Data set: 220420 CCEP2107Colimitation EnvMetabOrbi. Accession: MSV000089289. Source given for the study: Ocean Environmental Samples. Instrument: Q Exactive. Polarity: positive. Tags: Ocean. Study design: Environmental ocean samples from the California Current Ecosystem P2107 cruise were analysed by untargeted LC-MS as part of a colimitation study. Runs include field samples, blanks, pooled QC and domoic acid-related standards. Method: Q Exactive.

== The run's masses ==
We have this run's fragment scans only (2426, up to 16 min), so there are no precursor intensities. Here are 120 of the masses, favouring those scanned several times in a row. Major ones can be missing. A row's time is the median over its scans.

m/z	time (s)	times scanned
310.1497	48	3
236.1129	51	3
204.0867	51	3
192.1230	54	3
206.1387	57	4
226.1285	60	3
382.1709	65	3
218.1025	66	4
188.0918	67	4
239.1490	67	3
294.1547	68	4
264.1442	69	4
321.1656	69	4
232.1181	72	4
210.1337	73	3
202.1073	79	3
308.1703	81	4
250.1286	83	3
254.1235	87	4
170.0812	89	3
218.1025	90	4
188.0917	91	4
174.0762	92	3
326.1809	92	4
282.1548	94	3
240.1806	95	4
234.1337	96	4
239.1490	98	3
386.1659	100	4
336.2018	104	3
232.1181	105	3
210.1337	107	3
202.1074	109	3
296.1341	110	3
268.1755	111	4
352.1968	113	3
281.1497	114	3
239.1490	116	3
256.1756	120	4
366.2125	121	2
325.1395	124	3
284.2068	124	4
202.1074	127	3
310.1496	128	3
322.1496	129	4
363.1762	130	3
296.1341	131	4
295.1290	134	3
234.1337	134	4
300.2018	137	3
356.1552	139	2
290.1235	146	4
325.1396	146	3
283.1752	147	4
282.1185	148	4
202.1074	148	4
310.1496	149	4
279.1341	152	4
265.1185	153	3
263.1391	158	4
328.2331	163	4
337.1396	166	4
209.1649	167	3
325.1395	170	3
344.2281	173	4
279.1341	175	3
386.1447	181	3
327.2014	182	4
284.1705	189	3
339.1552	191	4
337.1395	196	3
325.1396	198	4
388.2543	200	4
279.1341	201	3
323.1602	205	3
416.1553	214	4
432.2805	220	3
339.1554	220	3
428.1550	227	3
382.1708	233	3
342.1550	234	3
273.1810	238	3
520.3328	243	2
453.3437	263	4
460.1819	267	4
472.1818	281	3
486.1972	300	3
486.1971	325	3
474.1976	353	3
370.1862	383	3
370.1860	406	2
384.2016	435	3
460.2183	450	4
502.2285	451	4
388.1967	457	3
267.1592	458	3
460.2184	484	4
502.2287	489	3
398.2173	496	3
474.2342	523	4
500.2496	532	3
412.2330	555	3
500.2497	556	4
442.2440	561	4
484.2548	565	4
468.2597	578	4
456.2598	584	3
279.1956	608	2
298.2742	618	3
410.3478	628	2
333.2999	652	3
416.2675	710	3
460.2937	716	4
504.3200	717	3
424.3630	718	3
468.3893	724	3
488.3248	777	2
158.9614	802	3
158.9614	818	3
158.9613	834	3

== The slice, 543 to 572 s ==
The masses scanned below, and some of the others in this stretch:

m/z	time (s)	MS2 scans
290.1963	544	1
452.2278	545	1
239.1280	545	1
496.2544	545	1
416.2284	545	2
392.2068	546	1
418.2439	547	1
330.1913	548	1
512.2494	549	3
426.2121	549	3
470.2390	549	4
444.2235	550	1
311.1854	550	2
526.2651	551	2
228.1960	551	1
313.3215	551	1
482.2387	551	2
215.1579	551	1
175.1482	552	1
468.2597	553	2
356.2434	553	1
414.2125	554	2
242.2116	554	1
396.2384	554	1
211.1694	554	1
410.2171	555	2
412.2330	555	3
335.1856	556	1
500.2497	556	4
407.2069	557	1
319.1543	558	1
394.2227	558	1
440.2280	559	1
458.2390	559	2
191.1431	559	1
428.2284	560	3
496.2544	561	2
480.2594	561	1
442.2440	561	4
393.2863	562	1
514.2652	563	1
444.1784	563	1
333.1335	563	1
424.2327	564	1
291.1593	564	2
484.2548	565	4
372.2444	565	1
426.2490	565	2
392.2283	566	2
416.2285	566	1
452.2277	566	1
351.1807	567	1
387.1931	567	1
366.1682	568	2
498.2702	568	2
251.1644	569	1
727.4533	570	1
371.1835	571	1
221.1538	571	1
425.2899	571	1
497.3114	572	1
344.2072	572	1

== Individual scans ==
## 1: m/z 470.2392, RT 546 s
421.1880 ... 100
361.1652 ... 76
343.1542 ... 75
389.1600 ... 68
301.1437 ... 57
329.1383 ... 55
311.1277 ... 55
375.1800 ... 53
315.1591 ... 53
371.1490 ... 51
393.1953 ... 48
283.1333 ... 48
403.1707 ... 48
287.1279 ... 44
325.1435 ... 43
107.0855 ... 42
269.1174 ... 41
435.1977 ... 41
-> C23H36NO9+; most likely C23H32O9 as [M+NH4]+. No structure assigned.
Assigned peaks: 107.0855 = C8H11+; 325.1435 = C20H21O4+; 343.1542 = C20H23O5+; 361.1652 = C20H25O6+; 371.1490 = C21H23O6+; 375.1800 = C21H27O6+; 389.1600 = C21H25O7+

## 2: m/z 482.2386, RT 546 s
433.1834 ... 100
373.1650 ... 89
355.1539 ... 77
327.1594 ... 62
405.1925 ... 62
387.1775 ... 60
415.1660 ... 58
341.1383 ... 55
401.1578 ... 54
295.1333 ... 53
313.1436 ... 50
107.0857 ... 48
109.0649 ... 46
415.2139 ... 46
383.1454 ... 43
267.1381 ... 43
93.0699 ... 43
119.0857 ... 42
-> C24H36NO9+; most likely C24H32O9 as [M+NH4]+. No structure assigned.
Assigned peaks: 93.0699 = C7H9+; 107.0857 = C8H11+; 109.0649 = C7H9O+; 119.0857 = C9H11+; 355.1539 = C21H23O5+; 373.1650 = C21H25O6+

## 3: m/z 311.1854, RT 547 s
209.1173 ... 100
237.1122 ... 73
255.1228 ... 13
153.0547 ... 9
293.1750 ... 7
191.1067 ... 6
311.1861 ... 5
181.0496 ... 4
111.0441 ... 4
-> C17H27O5+; most likely C17H26O5 as [M+H]+. No structure assigned.
Assigned peaks: 111.0441 = C6H7O2+; 153.0547 = C8H9O3+; 181.0496 = C9H9O4+; 191.1067 = C12H15O2+; 209.1173 = C12H17O3+; 237.1122 = C13H17O4+; 255.1228 = C13H19O5+; 293.1750 = C17H25O4+; 311.1861 = precursor

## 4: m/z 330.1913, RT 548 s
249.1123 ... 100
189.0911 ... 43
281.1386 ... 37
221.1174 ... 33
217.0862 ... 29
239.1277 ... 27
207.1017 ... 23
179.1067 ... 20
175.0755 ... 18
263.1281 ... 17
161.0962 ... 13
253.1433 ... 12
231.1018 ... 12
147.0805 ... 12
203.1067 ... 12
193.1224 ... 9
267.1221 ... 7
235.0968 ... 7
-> C16H28NO6+; most likely C16H24O6 as [M+NH4]+. No structure assigned.
Assigned peaks: 147.0805 = C10H11O+; 161.0962 = C11H13O+; 175.0755 = C11H11O2+; 179.1067 = C11H15O2+; 193.1224 = C12H17O2+; 203.1067 = C13H15O2+; 217.0862 = C13H13O3+; 221.1174 = C13H17O3+; 231.1018 = C14H15O3+; 235.0968 = C13H15O4+; 239.1277 = C13H19O4+; 249.1123 = C14H17O4+; 253.1433 = C14H21O4+; 263.1281 = C15H19O4+; 267.1221 = C14H19O5+; 281.1386 = C15H21O5+

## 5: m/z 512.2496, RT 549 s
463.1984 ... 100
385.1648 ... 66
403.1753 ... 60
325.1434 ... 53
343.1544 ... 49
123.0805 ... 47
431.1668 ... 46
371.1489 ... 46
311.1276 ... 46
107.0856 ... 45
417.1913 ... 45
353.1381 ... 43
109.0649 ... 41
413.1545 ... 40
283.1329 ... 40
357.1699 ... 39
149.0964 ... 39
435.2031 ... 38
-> C25H38NO10+; most likely C25H34O10 as [M+NH4]+. No structure assigned.
Assigned peaks: 107.0856 = C8H11+; 109.0649 = C7H9O+; 123.0805 = C8H11O+; 149.0964 = C10H13O+; 385.1648 = C22H25O6+; 403.1753 = C22H27O7+; 417.1913 = C23H29O7+

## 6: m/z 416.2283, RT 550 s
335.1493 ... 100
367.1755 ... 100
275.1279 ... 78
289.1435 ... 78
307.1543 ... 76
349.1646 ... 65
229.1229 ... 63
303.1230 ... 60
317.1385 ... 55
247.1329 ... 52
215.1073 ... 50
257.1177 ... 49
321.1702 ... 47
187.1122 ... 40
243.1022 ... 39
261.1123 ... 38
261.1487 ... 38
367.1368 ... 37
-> C20H34NO8+; most likely C20H30O8 as [M+NH4]+. No structure assigned.
Assigned peaks: 187.1122 = C13H15O+; 215.1073 = C14H15O2+; 289.1435 = C17H21O4+; 303.1230 = C17H19O5+; 307.1543 = C17H23O5+; 317.1385 = C18H21O5+; 321.1702 = C18H25O5+; 335.1493 = C18H23O6+; 349.1646 = C19H25O6+; 367.1755 = C19H27O7+

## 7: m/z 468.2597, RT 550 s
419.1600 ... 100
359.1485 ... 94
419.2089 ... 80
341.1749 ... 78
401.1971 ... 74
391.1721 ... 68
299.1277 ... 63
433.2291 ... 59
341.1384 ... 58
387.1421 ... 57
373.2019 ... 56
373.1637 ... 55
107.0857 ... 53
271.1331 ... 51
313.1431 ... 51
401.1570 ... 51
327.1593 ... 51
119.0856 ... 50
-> C24H38NO8+; most likely C24H34O8 as [M+NH4]+. No structure assigned.

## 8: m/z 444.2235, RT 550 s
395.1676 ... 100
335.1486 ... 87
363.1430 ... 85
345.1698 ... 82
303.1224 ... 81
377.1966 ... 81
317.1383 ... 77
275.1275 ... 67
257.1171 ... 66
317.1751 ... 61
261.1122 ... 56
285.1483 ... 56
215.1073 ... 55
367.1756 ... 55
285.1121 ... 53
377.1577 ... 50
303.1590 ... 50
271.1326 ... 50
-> Ion formula probably C21H34NO9+. This ion alone may not settle the call.
Assigned peaks: 215.1073 = C14H15O2+; 285.1483 = C18H21O3+; 303.1590 = C18H23O4+; 317.1383 = C18H21O5+; 317.1751 = C19H25O4+; 335.1486 = C18H23O6+; 345.1698 = C20H25O5+; 367.1756 = C19H27O7+

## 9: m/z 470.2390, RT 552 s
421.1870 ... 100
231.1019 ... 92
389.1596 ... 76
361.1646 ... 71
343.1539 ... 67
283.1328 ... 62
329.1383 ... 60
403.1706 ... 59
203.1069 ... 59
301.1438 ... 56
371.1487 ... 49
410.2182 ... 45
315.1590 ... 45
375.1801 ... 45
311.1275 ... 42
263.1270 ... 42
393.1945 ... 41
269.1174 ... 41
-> The ion is C23H36NO9+.
Assigned peaks: 203.1069 = C13H15O2+; 231.1019 = C14H15O3+; 343.1539 = C20H23O5+; 361.1646 = C20H25O6+; 371.1487 = C21H23O6+; 375.1801 = C21H27O6+; 389.1596 = C21H25O7+; 410.2182 = C21H32NO7+; 421.1870 = C22H29O8+

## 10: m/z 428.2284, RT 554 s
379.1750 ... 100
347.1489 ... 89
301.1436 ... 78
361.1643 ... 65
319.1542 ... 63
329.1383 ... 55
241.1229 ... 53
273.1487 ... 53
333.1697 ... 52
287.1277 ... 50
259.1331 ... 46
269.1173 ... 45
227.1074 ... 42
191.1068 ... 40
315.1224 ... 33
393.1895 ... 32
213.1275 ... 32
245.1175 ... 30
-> C21H34NO8+; most likely C21H30O8 as [M+NH4]+. No structure assigned.
Assigned peaks: 191.1068 = C12H15O2+; 213.1275 = C15H17O+; 227.1074 = C15H15O2+; 301.1436 = C18H21O4+; 315.1224 = C18H19O5+; 319.1542 = C18H23O5+; 329.1383 = C19H21O5+; 333.1697 = C19H25O5+; 347.1489 = C19H23O6+; 361.1643 = C20H25O6+; 379.1750 = C20H27O7+

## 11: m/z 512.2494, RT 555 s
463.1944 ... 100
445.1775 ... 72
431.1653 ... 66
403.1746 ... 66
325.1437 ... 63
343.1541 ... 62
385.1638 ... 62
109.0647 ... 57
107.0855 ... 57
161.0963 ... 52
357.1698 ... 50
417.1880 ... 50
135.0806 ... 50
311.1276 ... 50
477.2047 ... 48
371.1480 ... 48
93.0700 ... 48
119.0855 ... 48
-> C25H38NO10+; most likely C25H34O10 as [M+NH4]+. No structure assigned.
Assigned peaks: 93.0700 = C7H9+; 107.0855 = C8H11+; 109.0647 = C7H9O+; 119.0855 = C9H11+; 135.0806 = C9H11O+; 161.0963 = C11H13O+; 385.1638 = C22H25O6+; 403.1746 = C22H27O7+

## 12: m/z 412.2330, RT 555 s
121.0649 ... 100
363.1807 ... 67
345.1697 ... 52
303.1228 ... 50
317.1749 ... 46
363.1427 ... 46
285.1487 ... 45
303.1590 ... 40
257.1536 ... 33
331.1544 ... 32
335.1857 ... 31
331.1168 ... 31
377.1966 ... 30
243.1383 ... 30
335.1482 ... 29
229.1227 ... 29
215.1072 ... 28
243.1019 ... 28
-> C21H34NO7+; most likely C21H30O7 as [M+NH4]+. No structure assigned.
Assigned peaks: 121.0649 = C8H9O+; 215.1072 = C14H15O2+; 285.1487 = C18H21O3+; 303.1590 = C18H23O4+; 317.1749 = C19H25O4+; 331.1544 = C19H23O5+; 335.1482 = C18H23O6+; 335.1857 = C19H27O5+; 345.1697 = C20H25O5+; 363.1807 = C20H27O6+; 377.1966 = C21H29O6+

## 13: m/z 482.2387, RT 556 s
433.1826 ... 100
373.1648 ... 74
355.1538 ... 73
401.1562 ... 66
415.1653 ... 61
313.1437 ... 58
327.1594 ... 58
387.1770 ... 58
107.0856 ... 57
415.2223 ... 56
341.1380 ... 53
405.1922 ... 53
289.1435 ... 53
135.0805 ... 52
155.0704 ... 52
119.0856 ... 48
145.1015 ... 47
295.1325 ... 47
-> The ion is C24H36NO9+.
Assigned peaks: 107.0856 = C8H11+; 119.0856 = C9H11+; 135.0805 = C9H11O+; 145.1015 = C11H13+; 155.0704 = C8H11O3+; 289.1435 = C17H21O4+; 355.1538 = C21H23O5+; 373.1648 = C21H25O6+; 405.1922 = C22H29O7+

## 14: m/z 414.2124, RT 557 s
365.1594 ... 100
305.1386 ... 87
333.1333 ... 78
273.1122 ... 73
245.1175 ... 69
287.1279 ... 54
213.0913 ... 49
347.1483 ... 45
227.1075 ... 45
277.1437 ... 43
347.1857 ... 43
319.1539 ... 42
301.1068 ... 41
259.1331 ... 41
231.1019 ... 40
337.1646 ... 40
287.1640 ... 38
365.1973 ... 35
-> C20H32NO8+; most likely C20H28O8 as [M+NH4]+. No structure assigned. Likely class: Carboxylic acids and derivatives.
Assigned peaks: 213.0913 = C14H13O2+; 227.1075 = C15H15O2+; 277.1437 = C16H21O4+; 287.1279 = C17H19O4+; 287.1640 = C18H23O3+; 301.1068 = C17H17O5+; 305.1386 = C17H21O5+; 319.1539 = C18H23O5+; 333.1333 = C18H21O6+; 337.1646 = C18H25O6+; 347.1483 = C19H23O6+; 365.1594 = C19H25O7+

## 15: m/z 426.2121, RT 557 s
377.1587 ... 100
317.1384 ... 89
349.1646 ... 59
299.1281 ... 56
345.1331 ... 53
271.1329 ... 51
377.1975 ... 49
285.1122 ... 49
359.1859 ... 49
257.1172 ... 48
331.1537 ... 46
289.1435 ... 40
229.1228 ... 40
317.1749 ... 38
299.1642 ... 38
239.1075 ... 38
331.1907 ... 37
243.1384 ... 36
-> C21H32NO8+; most likely C21H28O8 as [M+NH4]+. No structure assigned.
Assigned peaks: 229.1228 = C15H17O2+; 243.1384 = C16H19O2+; 289.1435 = C17H21O4+; 299.1281 = C18H19O4+; 299.1642 = C19H23O3+; 317.1384 = C18H21O5+; 317.1749 = C19H25O4+; 331.1537 = C19H23O5+; 331.1907 = C20H27O4+; 345.1331 = C19H21O6+; 349.1646 = C19H25O6+; 377.1587 = C20H25O7+

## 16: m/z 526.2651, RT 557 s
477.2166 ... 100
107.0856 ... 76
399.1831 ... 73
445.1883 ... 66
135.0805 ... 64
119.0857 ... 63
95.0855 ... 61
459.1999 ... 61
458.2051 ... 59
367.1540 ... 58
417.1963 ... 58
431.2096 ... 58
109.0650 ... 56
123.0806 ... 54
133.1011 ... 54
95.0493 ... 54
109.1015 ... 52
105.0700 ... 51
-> C26H40NO10+; most likely C26H36O10 as [M+NH4]+. No structure assigned.
Assigned peaks: 95.0493 = C6H7O+; 95.0855 = C7H11+; 105.0700 = C8H9+; 107.0856 = C8H11+; 109.0650 = C7H9O+; 109.1015 = C8H13+; 119.0857 = C9H11+; 123.0806 = C8H11O+; 133.1011 = C10H13+; 135.0805 = C9H11O+

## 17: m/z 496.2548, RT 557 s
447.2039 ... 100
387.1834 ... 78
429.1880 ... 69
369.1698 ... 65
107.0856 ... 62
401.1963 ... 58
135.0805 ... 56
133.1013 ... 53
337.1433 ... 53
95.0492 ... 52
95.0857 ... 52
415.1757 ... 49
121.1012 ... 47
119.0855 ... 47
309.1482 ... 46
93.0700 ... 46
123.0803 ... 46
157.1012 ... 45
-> C25H38NO9+; most likely C25H34O9 as [M+NH4]+. No structure assigned.
Assigned peaks: 93.0700 = C7H9+; 95.0492 = C6H7O+; 95.0857 = C7H11+; 107.0856 = C8H11+; 119.0855 = C9H11+; 121.1012 = C9H13+; 123.0803 = C8H11O+; 133.1013 = C10H13+; 135.0805 = C9H11O+; 157.1012 = C12H13+; 369.1698 = C22H25O5+; 401.1963 = C23H29O6+; 415.1757 = C23H27O7+

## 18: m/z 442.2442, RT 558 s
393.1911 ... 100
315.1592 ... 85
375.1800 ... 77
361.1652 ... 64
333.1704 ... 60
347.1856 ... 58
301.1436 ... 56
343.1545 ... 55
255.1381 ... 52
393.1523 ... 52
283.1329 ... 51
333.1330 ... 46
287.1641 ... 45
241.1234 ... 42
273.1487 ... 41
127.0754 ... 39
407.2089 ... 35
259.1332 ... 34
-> C22H36NO8+; most likely C22H32O8 as [M+NH4]+. No structure assigned.
Assigned peaks: 127.0754 = C7H11O2+; 241.1234 = C16H17O2+; 315.1592 = C19H23O4+; 333.1704 = C19H25O5+; 343.1545 = C20H23O5+; 347.1856 = C20H27O5+; 361.1652 = C20H25O6+; 375.1800 = C21H27O6+; 393.1911 = C21H29O7+

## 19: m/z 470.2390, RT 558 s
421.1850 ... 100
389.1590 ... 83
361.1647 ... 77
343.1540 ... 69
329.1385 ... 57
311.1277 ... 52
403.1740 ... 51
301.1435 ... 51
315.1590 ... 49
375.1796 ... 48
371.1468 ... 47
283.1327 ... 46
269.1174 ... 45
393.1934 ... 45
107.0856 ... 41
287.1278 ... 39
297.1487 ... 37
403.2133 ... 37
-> C23H36NO9+; most likely C23H32O9 as [M+NH4]+. No structure assigned.
Assigned peaks: 107.0856 = C8H11+; 343.1540 = C20H23O5+; 361.1647 = C20H25O6+; 375.1796 = C21H27O6+; 389.1590 = C21H25O7+; 421.1850 = C22H29O8+

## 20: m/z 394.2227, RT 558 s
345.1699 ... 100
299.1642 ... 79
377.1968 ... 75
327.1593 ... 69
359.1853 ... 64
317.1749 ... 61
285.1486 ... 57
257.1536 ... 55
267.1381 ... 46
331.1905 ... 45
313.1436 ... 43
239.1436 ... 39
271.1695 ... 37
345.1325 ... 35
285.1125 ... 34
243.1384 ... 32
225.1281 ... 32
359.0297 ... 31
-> C21H32NO6+; most likely C21H28O6 as [M+NH4]+. No structure assigned.
Assigned peaks: 243.1384 = C16H19O2+; 257.1536 = C17H21O2+; 267.1381 = C18H19O2+; 271.1695 = C18H23O2+; 285.1486 = C18H21O3+; 299.1642 = C19H23O3+; 313.1436 = C19H21O4+; 317.1749 = C19H25O4+; 327.1593 = C20H23O4+; 331.1905 = C20H27O4+; 345.1699 = C20H25O5+; 359.1853 = C21H27O5+; 377.1968 = C21H29O6+

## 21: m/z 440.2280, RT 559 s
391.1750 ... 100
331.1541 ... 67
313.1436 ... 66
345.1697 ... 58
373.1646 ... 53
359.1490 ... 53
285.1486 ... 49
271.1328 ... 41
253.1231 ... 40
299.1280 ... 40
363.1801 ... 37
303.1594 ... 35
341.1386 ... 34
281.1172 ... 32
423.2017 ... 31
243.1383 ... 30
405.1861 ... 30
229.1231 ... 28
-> C22H34NO8+; most likely C22H30O8 as [M+NH4]+. No structure assigned.
Assigned peaks: 229.1231 = C15H17O2+; 243.1383 = C16H19O2+; 303.1594 = C18H23O4+; 313.1436 = C19H21O4+; 331.1541 = C19H23O5+; 341.1386 = C20H21O5+; 345.1697 = C20H25O5+; 359.1490 = C20H23O6+; 363.1801 = C20H27O6+; 373.1646 = C21H25O6+; 391.1750 = C21H27O7+; 423.2017 = C22H31O8+

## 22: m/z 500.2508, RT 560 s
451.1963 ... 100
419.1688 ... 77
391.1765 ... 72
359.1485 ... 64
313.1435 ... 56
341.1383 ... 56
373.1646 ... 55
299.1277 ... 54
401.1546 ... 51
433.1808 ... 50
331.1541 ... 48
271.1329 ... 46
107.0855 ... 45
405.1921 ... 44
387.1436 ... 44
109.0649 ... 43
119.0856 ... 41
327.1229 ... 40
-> C24H38NO10+; most likely C24H34O10 as [M+NH4]+. No structure assigned.
Assigned peaks: 107.0855 = C8H11+; 109.0649 = C7H9O+; 119.0856 = C9H11+; 271.1329 = C17H19O3+; 373.1646 = C21H25O6+; 387.1436 = C21H23O7+; 391.1765 = C21H27O7+; 405.1921 = C22H29O7+; 451.1963 = C23H31O9+

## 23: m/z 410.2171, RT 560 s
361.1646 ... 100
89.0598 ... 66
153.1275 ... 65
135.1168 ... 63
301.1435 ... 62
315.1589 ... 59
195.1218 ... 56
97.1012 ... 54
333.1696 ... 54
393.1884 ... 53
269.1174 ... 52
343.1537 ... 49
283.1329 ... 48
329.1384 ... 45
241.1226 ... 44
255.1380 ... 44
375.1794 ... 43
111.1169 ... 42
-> Ion formula probably C21H32NO7+.
Assigned peaks: 89.0598 = C4H9O2+; 97.1012 = C7H13+; 111.1169 = C8H15+; 135.1168 = C10H15+; 153.1275 = C10H17O+; 283.1329 = C18H19O3+; 301.1435 = C18H21O4+; 315.1589 = C19H23O4+; 329.1384 = C19H21O5+; 333.1696 = C19H25O5+; 343.1537 = C20H23O5+; 361.1646 = C20H25O6+; 375.1794 = C21H27O6+

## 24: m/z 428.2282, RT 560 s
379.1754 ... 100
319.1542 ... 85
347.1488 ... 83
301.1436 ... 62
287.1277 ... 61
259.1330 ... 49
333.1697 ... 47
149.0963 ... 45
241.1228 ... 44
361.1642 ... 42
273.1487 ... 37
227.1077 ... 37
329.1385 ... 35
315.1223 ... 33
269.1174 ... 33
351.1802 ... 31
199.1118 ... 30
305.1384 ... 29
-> C21H34NO8+; most likely C21H30O8 as [M+NH4]+. No structure assigned.
Assigned peaks: 149.0963 = C10H13O+; 199.1118 = C14H15O+; 227.1077 = C15H15O2+; 301.1436 = C18H21O4+; 315.1223 = C18H19O5+; 319.1542 = C18H23O5+; 329.1385 = C19H21O5+; 333.1697 = C19H25O5+; 347.1488 = C19H23O6+; 351.1802 = C19H27O6+; 361.1642 = C20H25O6+; 379.1754 = C20H27O7+

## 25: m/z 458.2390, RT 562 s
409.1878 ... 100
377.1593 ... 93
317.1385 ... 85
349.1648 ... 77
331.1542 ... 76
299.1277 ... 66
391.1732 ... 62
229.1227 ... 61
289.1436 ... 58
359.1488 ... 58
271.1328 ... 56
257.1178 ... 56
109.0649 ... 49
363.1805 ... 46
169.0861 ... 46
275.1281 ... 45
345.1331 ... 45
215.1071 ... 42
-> C22H36NO9+; most likely C22H32O9 as [M+NH4]+. No structure assigned.
Assigned peaks: 109.0649 = C7H9O+; 169.0861 = C9H13O3+; 215.1071 = C14H15O2+; 229.1227 = C15H17O2+; 331.1542 = C19H23O5+; 345.1331 = C19H21O6+; 349.1648 = C19H25O6+; 359.1488 = C20H23O6+; 363.1805 = C20H27O6+; 377.1593 = C20H25O7+

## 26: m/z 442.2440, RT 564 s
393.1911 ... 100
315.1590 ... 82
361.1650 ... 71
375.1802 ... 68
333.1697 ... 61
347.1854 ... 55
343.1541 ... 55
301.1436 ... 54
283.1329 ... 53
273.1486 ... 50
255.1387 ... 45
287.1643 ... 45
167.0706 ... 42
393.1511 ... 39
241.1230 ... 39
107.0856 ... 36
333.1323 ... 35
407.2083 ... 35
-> C22H36NO8+; most likely C22H32O8 as [M+NH4]+. No structure assigned.
Assigned peaks: 107.0856 = C8H11+; 167.0706 = C9H11O3+; 241.1230 = C16H17O2+; 315.1590 = C19H23O4+; 333.1697 = C19H25O5+; 343.1541 = C20H23O5+; 347.1854 = C20H27O5+; 361.1650 = C20H25O6+; 375.1802 = C21H27O6+; 393.1911 = C21H29O7+

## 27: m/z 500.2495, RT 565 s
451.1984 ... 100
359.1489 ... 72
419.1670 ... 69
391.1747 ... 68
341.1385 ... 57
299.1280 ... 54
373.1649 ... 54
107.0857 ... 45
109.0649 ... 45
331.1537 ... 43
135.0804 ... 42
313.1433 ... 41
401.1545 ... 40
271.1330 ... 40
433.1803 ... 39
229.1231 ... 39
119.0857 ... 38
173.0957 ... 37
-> C24H38NO10+; most likely C24H34O10 as [M+NH4]+. No structure assigned.
Assigned peaks: 107.0857 = C8H11+; 109.0649 = C7H9O+; 119.0857 = C9H11+; 135.0804 = C9H11O+; 173.0957 = C12H13O+; 229.1231 = C15H17O2+; 271.1330 = C17H19O3+; 373.1649 = C21H25O6+; 391.1747 = C21H27O7+

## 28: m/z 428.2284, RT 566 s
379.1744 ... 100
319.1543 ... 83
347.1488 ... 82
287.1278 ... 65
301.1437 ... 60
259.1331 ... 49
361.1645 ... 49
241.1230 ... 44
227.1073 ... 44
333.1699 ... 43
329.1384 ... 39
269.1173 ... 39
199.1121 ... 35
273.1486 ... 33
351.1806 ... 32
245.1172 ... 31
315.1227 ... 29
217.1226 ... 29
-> C21H34NO8+; most likely C21H30O8 as [M+NH4]+. No structure assigned.
Assigned peaks: 199.1121 = C14H15O+; 217.1226 = C14H17O2+; 227.1073 = C15H15O2+; 301.1437 = C18H21O4+; 315.1227 = C18H19O5+; 319.1543 = C18H23O5+; 329.1384 = C19H21O5+; 333.1699 = C19H25O5+; 347.1488 = C19H23O6+; 351.1806 = C19H27O6+; 361.1645 = C20H25O6+; 379.1744 = C20H27O7+

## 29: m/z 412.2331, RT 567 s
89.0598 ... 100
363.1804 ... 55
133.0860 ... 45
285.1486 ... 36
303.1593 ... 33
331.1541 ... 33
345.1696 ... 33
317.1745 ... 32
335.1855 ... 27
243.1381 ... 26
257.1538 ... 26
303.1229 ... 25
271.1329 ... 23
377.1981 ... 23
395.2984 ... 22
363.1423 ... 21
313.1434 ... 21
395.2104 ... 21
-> C21H34NO7+; most likely C21H30O7 as [M+NH4]+. No structure assigned.
Assigned peaks: 89.0598 = C4H9O2+; 133.0860 = C6H13O3+; 285.1486 = C18H21O3+; 303.1593 = C18H23O4+; 313.1434 = C19H21O4+; 317.1745 = C19H25O4+; 331.1541 = C19H23O5+; 335.1855 = C19H27O5+; 345.1696 = C20H25O5+; 363.1804 = C20H27O6+

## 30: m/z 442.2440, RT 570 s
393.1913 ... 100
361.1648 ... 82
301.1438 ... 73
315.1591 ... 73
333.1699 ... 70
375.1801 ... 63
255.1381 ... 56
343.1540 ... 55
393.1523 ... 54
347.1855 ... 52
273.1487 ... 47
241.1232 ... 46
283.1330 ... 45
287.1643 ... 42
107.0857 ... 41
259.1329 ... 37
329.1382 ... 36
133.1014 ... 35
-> C22H36NO8+; most likely C22H32O8 as [M+NH4]+. No structure assigned.
Assigned peaks: 107.0857 = C8H11+; 133.1014 = C10H13+; 241.1232 = C16H17O2+; 315.1591 = C19H23O4+; 329.1382 = C19H21O5+; 333.1699 = C19H25O5+; 343.1540 = C20H23O5+; 347.1855 = C20H27O5+; 361.1648 = C20H25O6+; 375.1801 = C21H27O6+; 393.1913 = C21H29O7+

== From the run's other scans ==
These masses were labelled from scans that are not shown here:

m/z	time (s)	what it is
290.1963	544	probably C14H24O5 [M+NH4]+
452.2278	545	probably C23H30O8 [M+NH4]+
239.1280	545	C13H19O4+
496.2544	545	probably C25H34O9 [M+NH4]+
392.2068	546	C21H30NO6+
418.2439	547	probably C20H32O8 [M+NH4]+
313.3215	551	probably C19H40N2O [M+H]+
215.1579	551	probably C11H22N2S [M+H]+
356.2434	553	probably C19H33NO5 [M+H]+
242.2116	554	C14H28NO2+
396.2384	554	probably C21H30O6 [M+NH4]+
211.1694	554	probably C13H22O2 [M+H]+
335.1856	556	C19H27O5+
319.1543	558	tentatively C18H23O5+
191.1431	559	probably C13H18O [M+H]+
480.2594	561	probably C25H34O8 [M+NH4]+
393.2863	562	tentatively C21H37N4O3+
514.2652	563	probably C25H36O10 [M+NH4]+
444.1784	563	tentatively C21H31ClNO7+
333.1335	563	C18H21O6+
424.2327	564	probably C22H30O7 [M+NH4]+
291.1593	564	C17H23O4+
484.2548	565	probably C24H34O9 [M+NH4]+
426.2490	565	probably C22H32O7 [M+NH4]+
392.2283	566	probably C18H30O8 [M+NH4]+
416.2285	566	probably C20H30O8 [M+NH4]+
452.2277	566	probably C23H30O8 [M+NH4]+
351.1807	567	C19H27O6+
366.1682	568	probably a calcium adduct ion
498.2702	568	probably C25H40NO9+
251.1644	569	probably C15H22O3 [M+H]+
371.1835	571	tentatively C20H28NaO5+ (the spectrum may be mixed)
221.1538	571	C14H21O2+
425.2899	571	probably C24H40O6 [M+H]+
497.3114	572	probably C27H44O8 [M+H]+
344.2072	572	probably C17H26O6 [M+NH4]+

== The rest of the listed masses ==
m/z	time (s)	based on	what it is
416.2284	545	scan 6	probably C20H30O8 [M+NH4]+
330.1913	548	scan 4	probably C16H24O6 [M+NH4]+
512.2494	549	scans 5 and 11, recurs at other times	probably C25H34O10 [M+NH4]+ (perhaps background, or a peak's tail)
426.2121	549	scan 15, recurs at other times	probably C21H28O8 [M+NH4]+ (perhaps background, or a peak's tail)
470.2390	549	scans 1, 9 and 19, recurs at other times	probably C23H32O9 [M+NH4]+ (perhaps background, or a peak's tail)
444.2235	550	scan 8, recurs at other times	tentatively C21H34NO9+ (perhaps background, or a peak's tail)
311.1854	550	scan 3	probably C17H26O5 [M+H]+
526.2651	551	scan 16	probably C26H36O10 [M+NH4]+
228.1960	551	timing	probably [M+NH4]+ of the molecule that gives 211.1694 (C13H22O2)
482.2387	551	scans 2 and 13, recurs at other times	probably C24H32O9 [M+NH4]+ (perhaps background, or a peak's tail)
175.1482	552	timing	probably [M+H-2H2O]+ of the molecule that gives 211.1694 (C13H22O2)
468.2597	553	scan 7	probably C24H34O8 [M+NH4]+
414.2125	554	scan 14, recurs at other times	probably C20H28O8 [M+NH4]+ (perhaps background, or a peak's tail)
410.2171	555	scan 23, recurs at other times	tentatively C21H32NO7+ (perhaps background, or a peak's tail)
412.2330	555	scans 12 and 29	probably C21H30O7 [M+NH4]+
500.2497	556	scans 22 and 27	probably C24H34O10 [M+NH4]+
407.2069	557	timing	probably [M+H-H2O]+ of the molecule that gives 442.2440 (C22H32O8)
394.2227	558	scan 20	probably C21H28O6 [M+NH4]+
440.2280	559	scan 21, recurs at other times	probably C22H30O8 [M+NH4]+ (perhaps background, or a peak's tail)
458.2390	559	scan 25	probably C22H32O9 [M+NH4]+
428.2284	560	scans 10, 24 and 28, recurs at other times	probably C21H30O8 [M+NH4]+ (perhaps background, or a peak's tail)
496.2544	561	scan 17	probably C25H34O9 [M+NH4]+
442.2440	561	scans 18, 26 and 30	probably C22H32O8 [M+NH4]+
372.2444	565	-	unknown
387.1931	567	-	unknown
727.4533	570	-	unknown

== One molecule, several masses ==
- At 554 s, 3 masses probably come from one molecule, C13H22O2: 211.1694 [M+H]+, 228.1960 [M+NH4]+ and 175.1482 [M+H-2H2O]+.
- At 561 s, 2 masses probably come from one molecule, C22H32O8: 442.2440 [M+NH4]+ and 407.2069 [M+H-H2O]+.